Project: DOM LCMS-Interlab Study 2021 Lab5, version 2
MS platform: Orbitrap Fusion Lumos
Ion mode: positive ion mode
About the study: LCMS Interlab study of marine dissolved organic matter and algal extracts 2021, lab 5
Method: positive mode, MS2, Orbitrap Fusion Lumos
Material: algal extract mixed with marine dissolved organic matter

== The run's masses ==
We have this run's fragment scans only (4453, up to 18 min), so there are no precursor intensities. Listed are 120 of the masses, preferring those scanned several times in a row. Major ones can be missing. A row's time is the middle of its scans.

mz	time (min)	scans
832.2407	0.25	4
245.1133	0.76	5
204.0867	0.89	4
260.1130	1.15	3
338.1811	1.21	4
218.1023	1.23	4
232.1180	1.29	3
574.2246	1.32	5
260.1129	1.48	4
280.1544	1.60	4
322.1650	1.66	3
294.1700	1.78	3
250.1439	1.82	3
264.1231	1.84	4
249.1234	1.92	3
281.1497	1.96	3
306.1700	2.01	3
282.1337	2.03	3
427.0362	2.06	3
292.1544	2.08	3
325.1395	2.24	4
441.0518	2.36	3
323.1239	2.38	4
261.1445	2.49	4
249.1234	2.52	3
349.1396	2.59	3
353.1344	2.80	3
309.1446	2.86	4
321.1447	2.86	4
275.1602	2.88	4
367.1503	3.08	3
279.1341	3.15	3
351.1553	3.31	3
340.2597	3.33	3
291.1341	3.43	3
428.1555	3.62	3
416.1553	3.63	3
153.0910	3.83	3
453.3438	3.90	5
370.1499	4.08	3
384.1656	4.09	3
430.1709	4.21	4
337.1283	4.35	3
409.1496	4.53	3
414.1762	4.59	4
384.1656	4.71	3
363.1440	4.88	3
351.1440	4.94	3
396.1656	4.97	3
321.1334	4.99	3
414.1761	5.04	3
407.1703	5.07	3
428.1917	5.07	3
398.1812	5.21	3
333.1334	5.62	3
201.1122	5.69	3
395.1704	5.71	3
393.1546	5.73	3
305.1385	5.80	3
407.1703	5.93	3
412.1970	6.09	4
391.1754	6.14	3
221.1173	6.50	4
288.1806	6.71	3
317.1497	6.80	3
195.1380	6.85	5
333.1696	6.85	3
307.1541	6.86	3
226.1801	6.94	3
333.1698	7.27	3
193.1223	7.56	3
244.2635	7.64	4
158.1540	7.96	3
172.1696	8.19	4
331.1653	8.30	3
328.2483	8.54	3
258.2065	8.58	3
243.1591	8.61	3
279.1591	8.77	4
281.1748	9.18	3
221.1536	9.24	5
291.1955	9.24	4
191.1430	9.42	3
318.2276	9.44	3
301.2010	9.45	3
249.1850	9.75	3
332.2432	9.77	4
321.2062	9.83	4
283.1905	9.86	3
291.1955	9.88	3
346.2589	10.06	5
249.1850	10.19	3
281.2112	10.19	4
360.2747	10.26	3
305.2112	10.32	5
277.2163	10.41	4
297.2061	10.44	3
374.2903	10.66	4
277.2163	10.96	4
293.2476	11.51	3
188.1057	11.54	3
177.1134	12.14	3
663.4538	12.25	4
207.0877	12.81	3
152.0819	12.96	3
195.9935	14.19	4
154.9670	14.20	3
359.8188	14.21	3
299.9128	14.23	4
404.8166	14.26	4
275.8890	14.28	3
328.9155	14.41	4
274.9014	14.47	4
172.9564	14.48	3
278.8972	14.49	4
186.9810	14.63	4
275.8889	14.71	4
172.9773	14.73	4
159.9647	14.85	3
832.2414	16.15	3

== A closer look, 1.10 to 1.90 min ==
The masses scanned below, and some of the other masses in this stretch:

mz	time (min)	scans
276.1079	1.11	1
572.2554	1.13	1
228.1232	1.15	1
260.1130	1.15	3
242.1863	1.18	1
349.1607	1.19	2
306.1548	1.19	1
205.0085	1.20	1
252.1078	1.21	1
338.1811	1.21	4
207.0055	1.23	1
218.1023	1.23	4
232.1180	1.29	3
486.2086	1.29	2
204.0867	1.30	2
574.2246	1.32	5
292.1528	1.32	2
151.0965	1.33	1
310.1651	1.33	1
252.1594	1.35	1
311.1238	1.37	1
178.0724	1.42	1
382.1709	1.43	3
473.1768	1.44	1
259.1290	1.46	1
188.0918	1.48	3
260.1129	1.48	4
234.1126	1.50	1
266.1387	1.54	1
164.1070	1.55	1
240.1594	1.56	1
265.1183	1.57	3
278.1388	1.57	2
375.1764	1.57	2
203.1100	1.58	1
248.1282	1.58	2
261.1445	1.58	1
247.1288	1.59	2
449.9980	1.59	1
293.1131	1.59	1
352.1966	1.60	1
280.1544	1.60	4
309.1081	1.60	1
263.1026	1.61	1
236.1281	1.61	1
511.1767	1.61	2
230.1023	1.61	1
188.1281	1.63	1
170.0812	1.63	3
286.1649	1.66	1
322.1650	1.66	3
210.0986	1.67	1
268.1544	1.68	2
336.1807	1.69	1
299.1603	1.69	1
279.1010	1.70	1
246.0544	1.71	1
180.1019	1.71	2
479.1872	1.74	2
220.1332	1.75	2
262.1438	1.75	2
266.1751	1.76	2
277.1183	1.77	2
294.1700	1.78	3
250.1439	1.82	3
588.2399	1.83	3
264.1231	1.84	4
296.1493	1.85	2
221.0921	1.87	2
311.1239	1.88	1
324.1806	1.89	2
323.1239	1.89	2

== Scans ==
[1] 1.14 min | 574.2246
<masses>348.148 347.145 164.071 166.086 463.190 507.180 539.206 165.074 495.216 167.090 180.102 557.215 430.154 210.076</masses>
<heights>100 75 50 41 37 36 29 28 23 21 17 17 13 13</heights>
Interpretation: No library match. No confident formula. Low-mass fragments fit 166.086 C9H12NO2+.

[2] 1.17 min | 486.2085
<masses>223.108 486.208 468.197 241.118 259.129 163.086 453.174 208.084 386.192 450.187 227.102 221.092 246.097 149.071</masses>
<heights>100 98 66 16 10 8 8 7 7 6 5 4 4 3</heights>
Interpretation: Tentative composition C21H32N3O10+. (p = 0.59).
Peak formulas, by exact mass:
- m/z 486.208 precursor
- m/z 468.197 C21H30N3O9+
- m/z 450.187 C21H28N3O8+
- m/z 386.192 C17H28N3O7+
- m/z 259.129 C11H19N2O5+
- m/z 241.118 C11H17N2O4+
- m/z 227.102 C10H15N2O4+
- m/z 223.108 C11H15N2O3+
- m/z 221.092 C11H13N2O3+
- m/z 163.086 C9H11N2O+

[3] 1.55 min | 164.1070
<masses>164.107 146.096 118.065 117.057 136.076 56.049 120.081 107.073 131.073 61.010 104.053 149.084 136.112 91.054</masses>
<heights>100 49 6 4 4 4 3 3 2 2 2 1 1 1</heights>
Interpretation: Ion C10H14NO+, likely [M+H]+ of C10H13NO; structure open. (p = 0.98).
Peak formulas, by exact mass:
- m/z 164.107 precursor
- m/z 146.096 C10H12N+
- m/z 136.076 C8H10NO+
- m/z 120.081 C8H10N+
- m/z 118.065 C8H8N+
- m/z 56.049 C3H6N+

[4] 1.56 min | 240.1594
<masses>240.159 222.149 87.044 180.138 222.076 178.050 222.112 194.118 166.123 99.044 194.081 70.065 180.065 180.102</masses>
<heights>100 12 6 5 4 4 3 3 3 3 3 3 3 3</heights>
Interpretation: The ion is C13H22NO3+. (p = 0.98).
Peak formulas, by exact mass:
- m/z 240.159 precursor
- m/z 222.149 C13H20NO2+
- m/z 194.118 C11H16NO2+
- m/z 180.138 C11H18NO+
- m/z 180.102 C10H14NO2+
- m/z 166.123 C10H16NO+
- m/z 99.044 C5H7O2+
- m/z 87.044 C4H7O2+
- m/z 70.065 C4H8N+

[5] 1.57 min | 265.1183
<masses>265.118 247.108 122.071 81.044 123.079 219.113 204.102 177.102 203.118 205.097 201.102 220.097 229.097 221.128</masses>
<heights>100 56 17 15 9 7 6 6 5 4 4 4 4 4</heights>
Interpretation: The ion is C13H17N2O4+. (p = 1.00).
Peak formulas, by exact mass:
- m/z 265.118 precursor
- m/z 247.108 C13H15N2O3+
- m/z 229.097 C13H13N2O2+
- m/z 221.128 C12H17N2O2+
- m/z 220.097 C12H14NO3+
- m/z 219.113 C12H15N2O2+
- m/z 205.097 C11H13N2O2+
- m/z 204.102 C12H14NO2+
- m/z 203.118 C12H15N2O+
- m/z 201.102 C12H13N2O+
- m/z 177.102 C10H13N2O+
- m/z 81.044 C4H5N2+

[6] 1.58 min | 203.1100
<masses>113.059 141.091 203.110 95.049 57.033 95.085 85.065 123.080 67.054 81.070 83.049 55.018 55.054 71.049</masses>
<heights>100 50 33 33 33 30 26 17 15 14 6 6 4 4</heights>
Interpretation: The ion is C10H19O2S+. (p = 0.92).
Peak formulas, by exact mass:
- m/z 203.110 precursor
- m/z 141.091 C8H13O2+
- m/z 123.080 C8H11O+
- m/z 113.059 C6H9O2+
- m/z 95.085 C7H11+
- m/z 95.049 C6H7O+
- m/z 85.065 C5H9O+
- m/z 83.049 C5H7O+
- m/z 81.070 C6H9+
- m/z 71.049 C4H7O+
- m/z 67.054 C5H7+
- m/z 57.033 C3H5O+
- m/z 55.054 C4H7+
- m/z 55.018 C3H3O+

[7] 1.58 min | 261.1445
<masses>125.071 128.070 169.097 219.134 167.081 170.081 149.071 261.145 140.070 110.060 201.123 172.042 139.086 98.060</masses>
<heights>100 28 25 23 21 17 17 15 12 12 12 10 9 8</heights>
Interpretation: Ion C11H21N2O5+, likely [M+H]+ of C11H20N2O5; structure open. (p = 0.89).
Peak formulas, by exact mass:
- m/z 261.145 precursor
- m/z 219.134 C9H19N2O4+
- m/z 201.123 C9H17N2O3+
- m/z 170.081 C8H12NO3+
- m/z 169.097 C8H13N2O2+
- m/z 167.081 C8H11N2O2+
- m/z 149.071 C8H9N2O+
- m/z 140.070 C7H10NO2+
- m/z 139.086 C7H11N2O+
- m/z 128.070 C6H10NO2+
- m/z 125.071 C6H9N2O+
- m/z 110.060 C6H8NO+
- m/z 98.060 C5H8NO+

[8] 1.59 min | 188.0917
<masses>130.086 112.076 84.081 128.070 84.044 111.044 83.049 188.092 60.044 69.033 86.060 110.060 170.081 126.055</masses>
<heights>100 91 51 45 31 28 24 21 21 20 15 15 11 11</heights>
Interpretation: The ion is C8H14NO4+. (p = 1.00).
Peak formulas, by exact mass:
- m/z 188.092 precursor
- m/z 170.081 C8H12NO3+
- m/z 130.086 C6H12NO2+
- m/z 128.070 C6H10NO2+
- m/z 126.055 C6H8NO2+
- m/z 112.076 C6H10NO+
- m/z 111.044 C6H7O2+
- m/z 110.060 C6H8NO+
- m/z 86.060 C4H8NO+
- m/z 84.081 C5H10N+
- m/z 84.044 C4H6NO+
- m/z 83.049 C5H7O+
- m/z 69.033 C4H5O+
- m/z 60.044 C2H6NO+

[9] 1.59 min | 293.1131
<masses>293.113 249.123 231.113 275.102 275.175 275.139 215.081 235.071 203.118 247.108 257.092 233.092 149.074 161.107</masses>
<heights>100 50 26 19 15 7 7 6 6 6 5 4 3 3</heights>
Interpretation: Ion C14H17N2O5+, likely [M+H]+ of C14H16N2O5; structure open. (p = 0.86).
Peak formulas, by exact mass:
- m/z 293.113 precursor
- m/z 275.102 C14H15N2O4+
- m/z 257.092 C14H13N2O3+
- m/z 249.123 C13H17N2O3+
- m/z 247.108 C13H15N2O3+
- m/z 235.071 C11H11N2O4+
- m/z 233.092 C12H13N2O3+
- m/z 231.113 C13H15N2O2+
- m/z 215.081 C12H11N2O2+
- m/z 203.118 C12H15N2O+
- m/z 161.107 C10H13N2+

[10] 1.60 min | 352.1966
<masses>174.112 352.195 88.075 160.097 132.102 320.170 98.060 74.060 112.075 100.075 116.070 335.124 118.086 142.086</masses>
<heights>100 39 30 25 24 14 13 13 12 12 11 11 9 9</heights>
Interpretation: Ion C15H30NO8+, likely [M+H]+ of C15H29NO8; structure open. (p = 0.95).
Peak formulas, by exact mass:
- m/z 352.195 precursor
- m/z 320.170 C14H26NO7+
- m/z 174.112 C8H16NO3+
- m/z 160.097 C7H14NO3+
- m/z 142.086 C7H12NO2+
- m/z 132.102 C6H14NO2+
- m/z 118.086 C5H12NO2+
- m/z 116.070 C5H10NO2+
- m/z 112.075 C6H10NO+
- m/z 100.075 C5H10NO+
- m/z 98.060 C5H8NO+
- m/z 88.075 C4H10NO+
- m/z 74.060 C3H8NO+

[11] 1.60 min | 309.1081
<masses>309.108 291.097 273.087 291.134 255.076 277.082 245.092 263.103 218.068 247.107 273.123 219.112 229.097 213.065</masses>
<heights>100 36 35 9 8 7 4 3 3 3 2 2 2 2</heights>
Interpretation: Ion C14H17N2O6+, likely [M+H]+ of C14H16N2O6; structure open. (p = 0.86).
Peak formulas, by exact mass:
- m/z 309.108 precursor
- m/z 291.097 C14H15N2O5+
- m/z 277.082 C13H13N2O5+
- m/z 273.087 C14H13N2O4+
- m/z 263.103 C13H15N2O4+
- m/z 255.076 C14H11N2O3+
- m/z 247.107 C13H15N2O3+
- m/z 245.092 C13H13N2O3+
- m/z 229.097 C13H13N2O2+
- m/z 219.112 C12H15N2O2+
- m/z 213.065 C12H9N2O2+

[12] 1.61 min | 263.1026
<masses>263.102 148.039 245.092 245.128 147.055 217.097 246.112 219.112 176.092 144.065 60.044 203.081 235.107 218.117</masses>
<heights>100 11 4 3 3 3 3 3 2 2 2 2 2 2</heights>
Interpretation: The ion is C13H15N2O4+. (p = 0.99).
Peak formulas, by exact mass:
- m/z 263.102 precursor
- m/z 245.092 C13H13N2O3+
- m/z 235.107 C12H15N2O3+
- m/z 219.112 C12H15N2O2+
- m/z 217.097 C12H13N2O2+
- m/z 203.081 C11H11N2O2+
- m/z 148.039 C8H6NO2+
- m/z 147.055 C8H7N2O+
- m/z 144.065 C6H10NO3+
- m/z 60.044 C2H6NO+

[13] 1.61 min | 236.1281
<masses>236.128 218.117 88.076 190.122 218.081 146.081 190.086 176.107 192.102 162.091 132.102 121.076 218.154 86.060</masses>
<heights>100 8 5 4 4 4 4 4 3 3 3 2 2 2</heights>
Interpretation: The ion is C13H18NO3+. (p = 1.00).
Peak formulas, by exact mass:
- m/z 236.128 precursor
- m/z 218.117 C13H16NO2+
- m/z 192.102 C11H14NO2+
- m/z 190.122 C12H16NO+
- m/z 190.086 C11H12NO2+
- m/z 176.107 C11H14NO+
- m/z 162.091 C10H12NO+
- m/z 146.081 C6H12NO3+
- m/z 132.102 C6H14NO2+
- m/z 88.076 C4H10NO+
- m/z 86.060 C4H8NO+

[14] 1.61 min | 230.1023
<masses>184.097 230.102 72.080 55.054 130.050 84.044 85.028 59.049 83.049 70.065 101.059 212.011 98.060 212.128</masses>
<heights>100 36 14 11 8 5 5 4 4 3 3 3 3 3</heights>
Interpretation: The ion is C10H16NO5+. (p = 1.00). Likely class: Carboxylic acids and derivatives.
Peak formulas, by exact mass:
- m/z 230.102 precursor
- m/z 184.097 C9H14NO3+
- m/z 130.050 C5H8NO3+
- m/z 85.028 C4H5O2+
- m/z 84.044 C4H6NO+
- m/z 72.080 C4H10N+
- m/z 59.049 C3H7O+
- m/z 55.054 C4H7+

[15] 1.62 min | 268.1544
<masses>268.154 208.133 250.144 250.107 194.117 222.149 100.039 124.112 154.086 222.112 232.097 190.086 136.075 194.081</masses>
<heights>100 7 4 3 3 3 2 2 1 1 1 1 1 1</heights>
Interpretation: The ion is C14H22NO4+. (p = 0.97).
Peak formulas, by exact mass:
- m/z 268.154 precursor
- m/z 250.144 C14H20NO3+
- m/z 222.149 C13H20NO2+
- m/z 222.112 C12H16NO3+
- m/z 208.133 C12H18NO2+
- m/z 194.117 C11H16NO2+
- m/z 194.081 C10H12NO3+
- m/z 190.086 C11H12NO2+
- m/z 154.086 C8H12NO2+
- m/z 136.075 C8H10NO+
- m/z 124.112 C8H14N+
- m/z 100.039 C4H6NO2+

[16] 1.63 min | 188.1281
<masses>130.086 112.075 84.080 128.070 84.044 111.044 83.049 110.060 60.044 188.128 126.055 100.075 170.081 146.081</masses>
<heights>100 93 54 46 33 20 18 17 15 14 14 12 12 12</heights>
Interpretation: Ion C9H18NO3+, likely [M+H]+ of C9H17NO3; structure open. (p = 0.80).
Structure candidates for C9H17NO3 [M+H]+, most likely first:
- CC(=O)CC(C)NCCCC(=O)O: 0.35
- CC(=O)CC(C)NC(C)(C)C(=O)O: 0.11
- something else: 0.54
Peak formulas, by exact mass:
- m/z 188.128 precursor
- m/z 146.081 C6H12NO3+
- m/z 130.086 C6H12NO2+
- m/z 128.070 C6H10NO2+
- m/z 126.055 C6H8NO2+
- m/z 112.075 C6H10NO+
- m/z 111.044 C6H7O2+
- m/z 110.060 C6H8NO+
- m/z 100.075 C5H10NO+
- m/z 84.080 C5H10N+
- m/z 84.044 C4H6NO+
- m/z 83.049 C5H7O+
- m/z 60.044 C2H6NO+

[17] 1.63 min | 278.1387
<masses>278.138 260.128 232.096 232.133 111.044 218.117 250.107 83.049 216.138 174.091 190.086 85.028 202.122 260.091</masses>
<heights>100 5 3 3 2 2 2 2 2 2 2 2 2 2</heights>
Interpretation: The ion is C15H20NO4+. (p = 0.99).
Peak formulas, by exact mass:
- m/z 278.138 precursor
- m/z 260.128 C15H18NO3+
- m/z 250.107 C13H16NO4+
- m/z 232.133 C14H18NO2+
- m/z 232.096 C13H14NO3+
- m/z 218.117 C13H16NO2+
- m/z 216.138 C14H18NO+
- m/z 202.122 C13H16NO+
- m/z 190.086 C11H12NO2+
- m/z 174.091 C11H12NO+
- m/z 111.044 C6H7O2+
- m/z 85.028 C4H5O2+
- m/z 83.049 C5H7O+

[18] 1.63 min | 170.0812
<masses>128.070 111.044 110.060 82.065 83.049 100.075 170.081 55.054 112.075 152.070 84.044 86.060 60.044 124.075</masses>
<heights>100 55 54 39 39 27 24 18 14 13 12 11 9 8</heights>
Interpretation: The ion is C8H12NO3+. (p = 1.00).
Peak formulas, by exact mass:
- m/z 170.081 precursor
- m/z 152.070 C8H10NO2+
- m/z 128.070 C6H10NO2+
- m/z 124.075 C7H10NO+
- m/z 112.075 C6H10NO+
- m/z 111.044 C6H7O2+
- m/z 110.060 C6H8NO+
- m/z 100.075 C5H10NO+
- m/z 86.060 C4H8NO+
- m/z 84.044 C4H6NO+
- m/z 83.049 C5H7O+
- m/z 82.065 C5H8N+
- m/z 60.044 C2H6NO+
- m/z 55.054 C4H7+

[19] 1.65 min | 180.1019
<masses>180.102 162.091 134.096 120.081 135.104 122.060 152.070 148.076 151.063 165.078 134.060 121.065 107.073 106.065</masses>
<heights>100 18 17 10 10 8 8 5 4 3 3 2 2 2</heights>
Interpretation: The ion is C10H14NO2+. (p = 1.00).
Peak formulas, by exact mass:
- m/z 180.102 precursor
- m/z 165.078 C9H11NO2+•
- m/z 162.091 C10H12NO+
- m/z 152.070 C8H10NO2+
- m/z 151.063 C8H9NO2+•
- m/z 148.076 C9H10NO+
- m/z 135.104 C9H13N+•
- m/z 134.096 C9H12N+
- m/z 134.060 C8H8NO+
- m/z 122.060 C7H8NO+
- m/z 121.065 C8H9O+
- m/z 120.081 C8H10N+
- m/z 107.073 C7H9N+•
- m/z 106.065 C7H8N+

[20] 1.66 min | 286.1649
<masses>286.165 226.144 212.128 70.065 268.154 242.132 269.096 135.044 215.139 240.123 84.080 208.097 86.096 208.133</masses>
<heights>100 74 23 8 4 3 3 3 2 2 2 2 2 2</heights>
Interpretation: The ion is C14H24NO5+. (p = 0.99).
Peak formulas, by exact mass:
- m/z 286.165 precursor
- m/z 268.154 C14H22NO4+
- m/z 226.144 C12H20NO3+
- m/z 212.128 C11H18NO3+
- m/z 70.065 C4H8N+

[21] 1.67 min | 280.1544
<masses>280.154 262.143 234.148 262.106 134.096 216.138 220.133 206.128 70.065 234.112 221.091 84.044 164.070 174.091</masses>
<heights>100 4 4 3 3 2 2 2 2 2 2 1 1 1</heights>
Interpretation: The ion is C15H22NO4+. (p = 0.95).
Peak formulas, by exact mass:
- m/z 280.154 precursor
- m/z 262.143 C15H20NO3+
- m/z 234.148 C14H20NO2+
- m/z 234.112 C13H16NO3+
- m/z 220.133 C13H18NO2+
- m/z 216.138 C14H18NO+
- m/z 174.091 C11H12NO+
- m/z 164.070 C9H10NO2+
- m/z 134.096 C9H12N+
- m/z 84.044 C4H6NO+
- m/z 70.065 C4H8N+

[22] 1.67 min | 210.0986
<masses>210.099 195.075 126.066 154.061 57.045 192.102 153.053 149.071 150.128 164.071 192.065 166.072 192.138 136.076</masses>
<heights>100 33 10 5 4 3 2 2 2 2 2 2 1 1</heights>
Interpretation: Ion C8H12N5O2+, likely [M+H]+ of C8H11N5O2; structure open. (p = 0.92).
Structure candidates for C8H11N5O2 [M+H]+, most likely first:
- 8-hydroxy-6-imino-1,3,9-trimethylpurin-2-one, Cn1c(=N)c2nc(O)n(C)c2n(C)c1=O: 0.08
- 2-amino-6-methoxy-7,9-dimethylpurin-8-one, COc1nc(N)nc2c1n(C)c(=O)n2C: 0.06
- 8-Aminocaffeine, Cn1c(=O)c2c(nc(N)n2C)n(C)c1=O: 0.04
- Cn1c(=O)c2c(nc(O)n2C)n(C)c1=N (in silico): 0.03
- something else: 0.79
Peak formulas, by exact mass:
- m/z 210.099 precursor
- m/z 195.075 C7H9N5O2+•
- m/z 166.072 C6H8N5O+
- m/z 154.061 C6H8N3O2+
- m/z 126.066 C5H8N3O+
- m/z 57.045 C2H5N2+

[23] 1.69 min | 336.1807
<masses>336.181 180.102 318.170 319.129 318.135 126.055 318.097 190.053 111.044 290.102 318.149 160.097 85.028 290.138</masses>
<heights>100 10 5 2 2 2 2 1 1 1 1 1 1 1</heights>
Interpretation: Ion C18H26NO5+, likely [M+H]+ of C18H25NO5; structure open. (p = 0.71).
Peak formulas, by exact mass:
- m/z 336.181 precursor
- m/z 318.170 C18H24NO4+
- m/z 290.138 C16H20NO4+
- m/z 180.102 C10H14NO2+
- m/z 160.097 C7H14NO3+
- m/z 126.055 C6H8NO2+
- m/z 111.044 C6H7O2+
- m/z 85.028 C4H5O2+

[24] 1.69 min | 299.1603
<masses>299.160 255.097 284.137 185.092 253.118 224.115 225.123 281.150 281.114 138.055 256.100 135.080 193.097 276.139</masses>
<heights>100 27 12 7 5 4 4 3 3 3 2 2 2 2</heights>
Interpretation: Ion C14H23N2O5+, likely [M+H]+ of C14H22N2O5; structure open. (p = 0.94).
Peak formulas, by exact mass:
- m/z 299.160 precursor
- m/z 284.137 C13H20N2O5+•
- m/z 281.150 C14H21N2O4+
- m/z 255.097 C11H15N2O5+
- m/z 253.118 C12H17N2O4+
- m/z 225.123 C11H17N2O3+
- m/z 224.115 C11H16N2O3+•
- m/z 193.097 C10H13N2O2+
- m/z 185.092 C8H13N2O3+
- m/z 138.055 C7H8NO2+
- m/z 135.080 C9H11O+

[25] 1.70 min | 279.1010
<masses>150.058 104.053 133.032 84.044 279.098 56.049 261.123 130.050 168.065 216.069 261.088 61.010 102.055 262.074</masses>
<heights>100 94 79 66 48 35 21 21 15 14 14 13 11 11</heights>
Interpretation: [M+H]+ of gamma-Glutamylmethionine (C10H18N2O5S); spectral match. CSCCC(NC(=O)CCC(N)C(=O)O)C(=O)O. Belongs to Carboxylic acids and derivatives.
Peak formulas, by exact mass:
- m/z 279.098 precursor
- m/z 262.074 C10H16NO5S+
- m/z 216.069 C9H14NO3S+
- m/z 168.065 C8H10NO3+
- m/z 150.058 C5H12NO2S+
- m/z 133.032 C5H9O2S+
- m/z 130.050 C5H8NO3+
- m/z 104.053 C4H10NS+
- m/z 102.055 C4H8NO2+
- m/z 84.044 C4H6NO+
- m/z 61.010 C2H5S+
- m/z 56.049 C3H6N+

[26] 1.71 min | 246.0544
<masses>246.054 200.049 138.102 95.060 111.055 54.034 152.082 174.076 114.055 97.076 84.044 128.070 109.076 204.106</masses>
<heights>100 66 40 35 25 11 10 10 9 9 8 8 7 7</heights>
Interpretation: The ion is C8H12N3O4S+. (p = 0.93).
Peak formulas, by exact mass:
- m/z 246.054 precursor
- m/z 200.049 C7H10N3O2S+
- m/z 174.076 C7H12NO4+
- m/z 152.082 C7H10N3O+
- m/z 138.102 C7H12N3+
- m/z 128.070 C6H10NO2+
- m/z 114.055 C5H8NO2+
- m/z 111.055 C5H7N2O+
- m/z 109.076 C6H9N2+
- m/z 97.076 C5H9N2+
- m/z 95.060 C5H7N2+
- m/z 84.044 C4H6NO+
- m/z 54.034 C3H4N+

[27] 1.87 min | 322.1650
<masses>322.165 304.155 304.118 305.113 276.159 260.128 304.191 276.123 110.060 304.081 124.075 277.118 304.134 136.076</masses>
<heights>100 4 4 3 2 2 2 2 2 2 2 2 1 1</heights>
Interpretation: Tentative composition C17H24NO5+. (p = 0.88).
Peak formulas, by exact mass:
- m/z 322.165 precursor
- m/z 304.155 C17H22NO4+
- m/z 276.159 C16H22NO3+
- m/z 276.123 C15H18NO4+
- m/z 260.128 C15H18NO3+
- m/z 136.076 C8H10NO+
- m/z 124.075 C7H10NO+
- m/z 110.060 C6H8NO+

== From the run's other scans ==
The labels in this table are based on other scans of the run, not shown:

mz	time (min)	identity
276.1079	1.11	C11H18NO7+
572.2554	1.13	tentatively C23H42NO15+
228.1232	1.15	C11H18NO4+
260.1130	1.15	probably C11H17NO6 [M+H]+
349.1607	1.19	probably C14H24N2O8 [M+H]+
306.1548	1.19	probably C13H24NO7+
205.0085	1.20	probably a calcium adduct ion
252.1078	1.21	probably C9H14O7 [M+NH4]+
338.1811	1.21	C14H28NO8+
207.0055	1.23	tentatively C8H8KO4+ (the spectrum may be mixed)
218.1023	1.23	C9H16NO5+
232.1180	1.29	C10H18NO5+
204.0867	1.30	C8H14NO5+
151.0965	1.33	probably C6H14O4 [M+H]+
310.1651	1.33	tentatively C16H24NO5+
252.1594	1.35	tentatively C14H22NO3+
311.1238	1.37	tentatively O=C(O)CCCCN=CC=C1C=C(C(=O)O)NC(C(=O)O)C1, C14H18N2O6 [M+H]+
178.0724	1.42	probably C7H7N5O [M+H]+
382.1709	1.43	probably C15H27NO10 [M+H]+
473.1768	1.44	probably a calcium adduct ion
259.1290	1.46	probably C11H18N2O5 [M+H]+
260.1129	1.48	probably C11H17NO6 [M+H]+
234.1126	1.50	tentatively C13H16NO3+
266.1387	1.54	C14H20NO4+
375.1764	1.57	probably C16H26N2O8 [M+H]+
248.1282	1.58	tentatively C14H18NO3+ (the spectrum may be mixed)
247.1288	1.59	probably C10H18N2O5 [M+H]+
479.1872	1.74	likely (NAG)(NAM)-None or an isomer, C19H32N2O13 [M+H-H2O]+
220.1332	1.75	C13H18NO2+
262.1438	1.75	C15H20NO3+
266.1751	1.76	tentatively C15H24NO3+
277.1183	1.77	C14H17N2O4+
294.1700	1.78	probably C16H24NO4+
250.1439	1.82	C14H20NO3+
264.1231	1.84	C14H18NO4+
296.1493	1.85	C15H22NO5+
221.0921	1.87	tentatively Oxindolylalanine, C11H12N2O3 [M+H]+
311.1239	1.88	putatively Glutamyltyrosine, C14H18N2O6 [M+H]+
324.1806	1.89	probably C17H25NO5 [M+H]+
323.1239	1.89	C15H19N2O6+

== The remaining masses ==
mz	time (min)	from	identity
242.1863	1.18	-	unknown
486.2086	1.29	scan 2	tentatively C21H32N3O10+
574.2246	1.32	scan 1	unknown
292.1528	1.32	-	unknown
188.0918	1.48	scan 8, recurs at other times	C8H14NO4+ (perhaps background, or a peak's tail)
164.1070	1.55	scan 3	probably C10H13NO [M+H]+
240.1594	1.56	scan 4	C13H22NO3+
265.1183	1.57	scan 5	C13H17N2O4+
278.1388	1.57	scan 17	C15H20NO4+
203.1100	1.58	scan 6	C10H19O2S+
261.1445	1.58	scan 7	probably C11H20N2O5 [M+H]+
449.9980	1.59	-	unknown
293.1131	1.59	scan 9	probably C14H16N2O5 [M+H]+
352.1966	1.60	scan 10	probably C15H29NO8 [M+H]+
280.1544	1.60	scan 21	C15H22NO4+
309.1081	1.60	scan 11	probably C14H16N2O6 [M+H]+
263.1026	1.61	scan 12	C13H15N2O4+
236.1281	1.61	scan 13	C13H18NO3+
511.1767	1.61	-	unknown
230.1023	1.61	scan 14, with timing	probably [M+H-NH3]+ of the molecule that gives 247.1288 (C10H18N2O5)
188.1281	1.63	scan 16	probably C9H17NO3 [M+H]+
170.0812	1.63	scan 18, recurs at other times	C8H12NO3+ (perhaps background, or a peak's tail)
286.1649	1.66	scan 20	C14H24NO5+
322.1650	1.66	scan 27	tentatively C17H24NO5+
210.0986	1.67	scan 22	probably C8H11N5O2 [M+H]+
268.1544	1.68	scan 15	C14H22NO4+
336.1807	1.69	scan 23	probably C18H25NO5 [M+H]+
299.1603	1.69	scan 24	probably C14H22N2O5 [M+H]+
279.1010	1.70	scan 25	putatively gamma-Glutamylmethionine, C10H18N2O5S [M+H]+
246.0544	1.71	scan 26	C8H12N3O4S+
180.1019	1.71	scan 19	C10H14NO2+
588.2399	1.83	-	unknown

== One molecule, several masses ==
- At 1.59 min, 2 masses probably come from one molecule, C10H18N2O5: 247.1288 [M+H]+ and 230.1023 [M+H-NH3]+.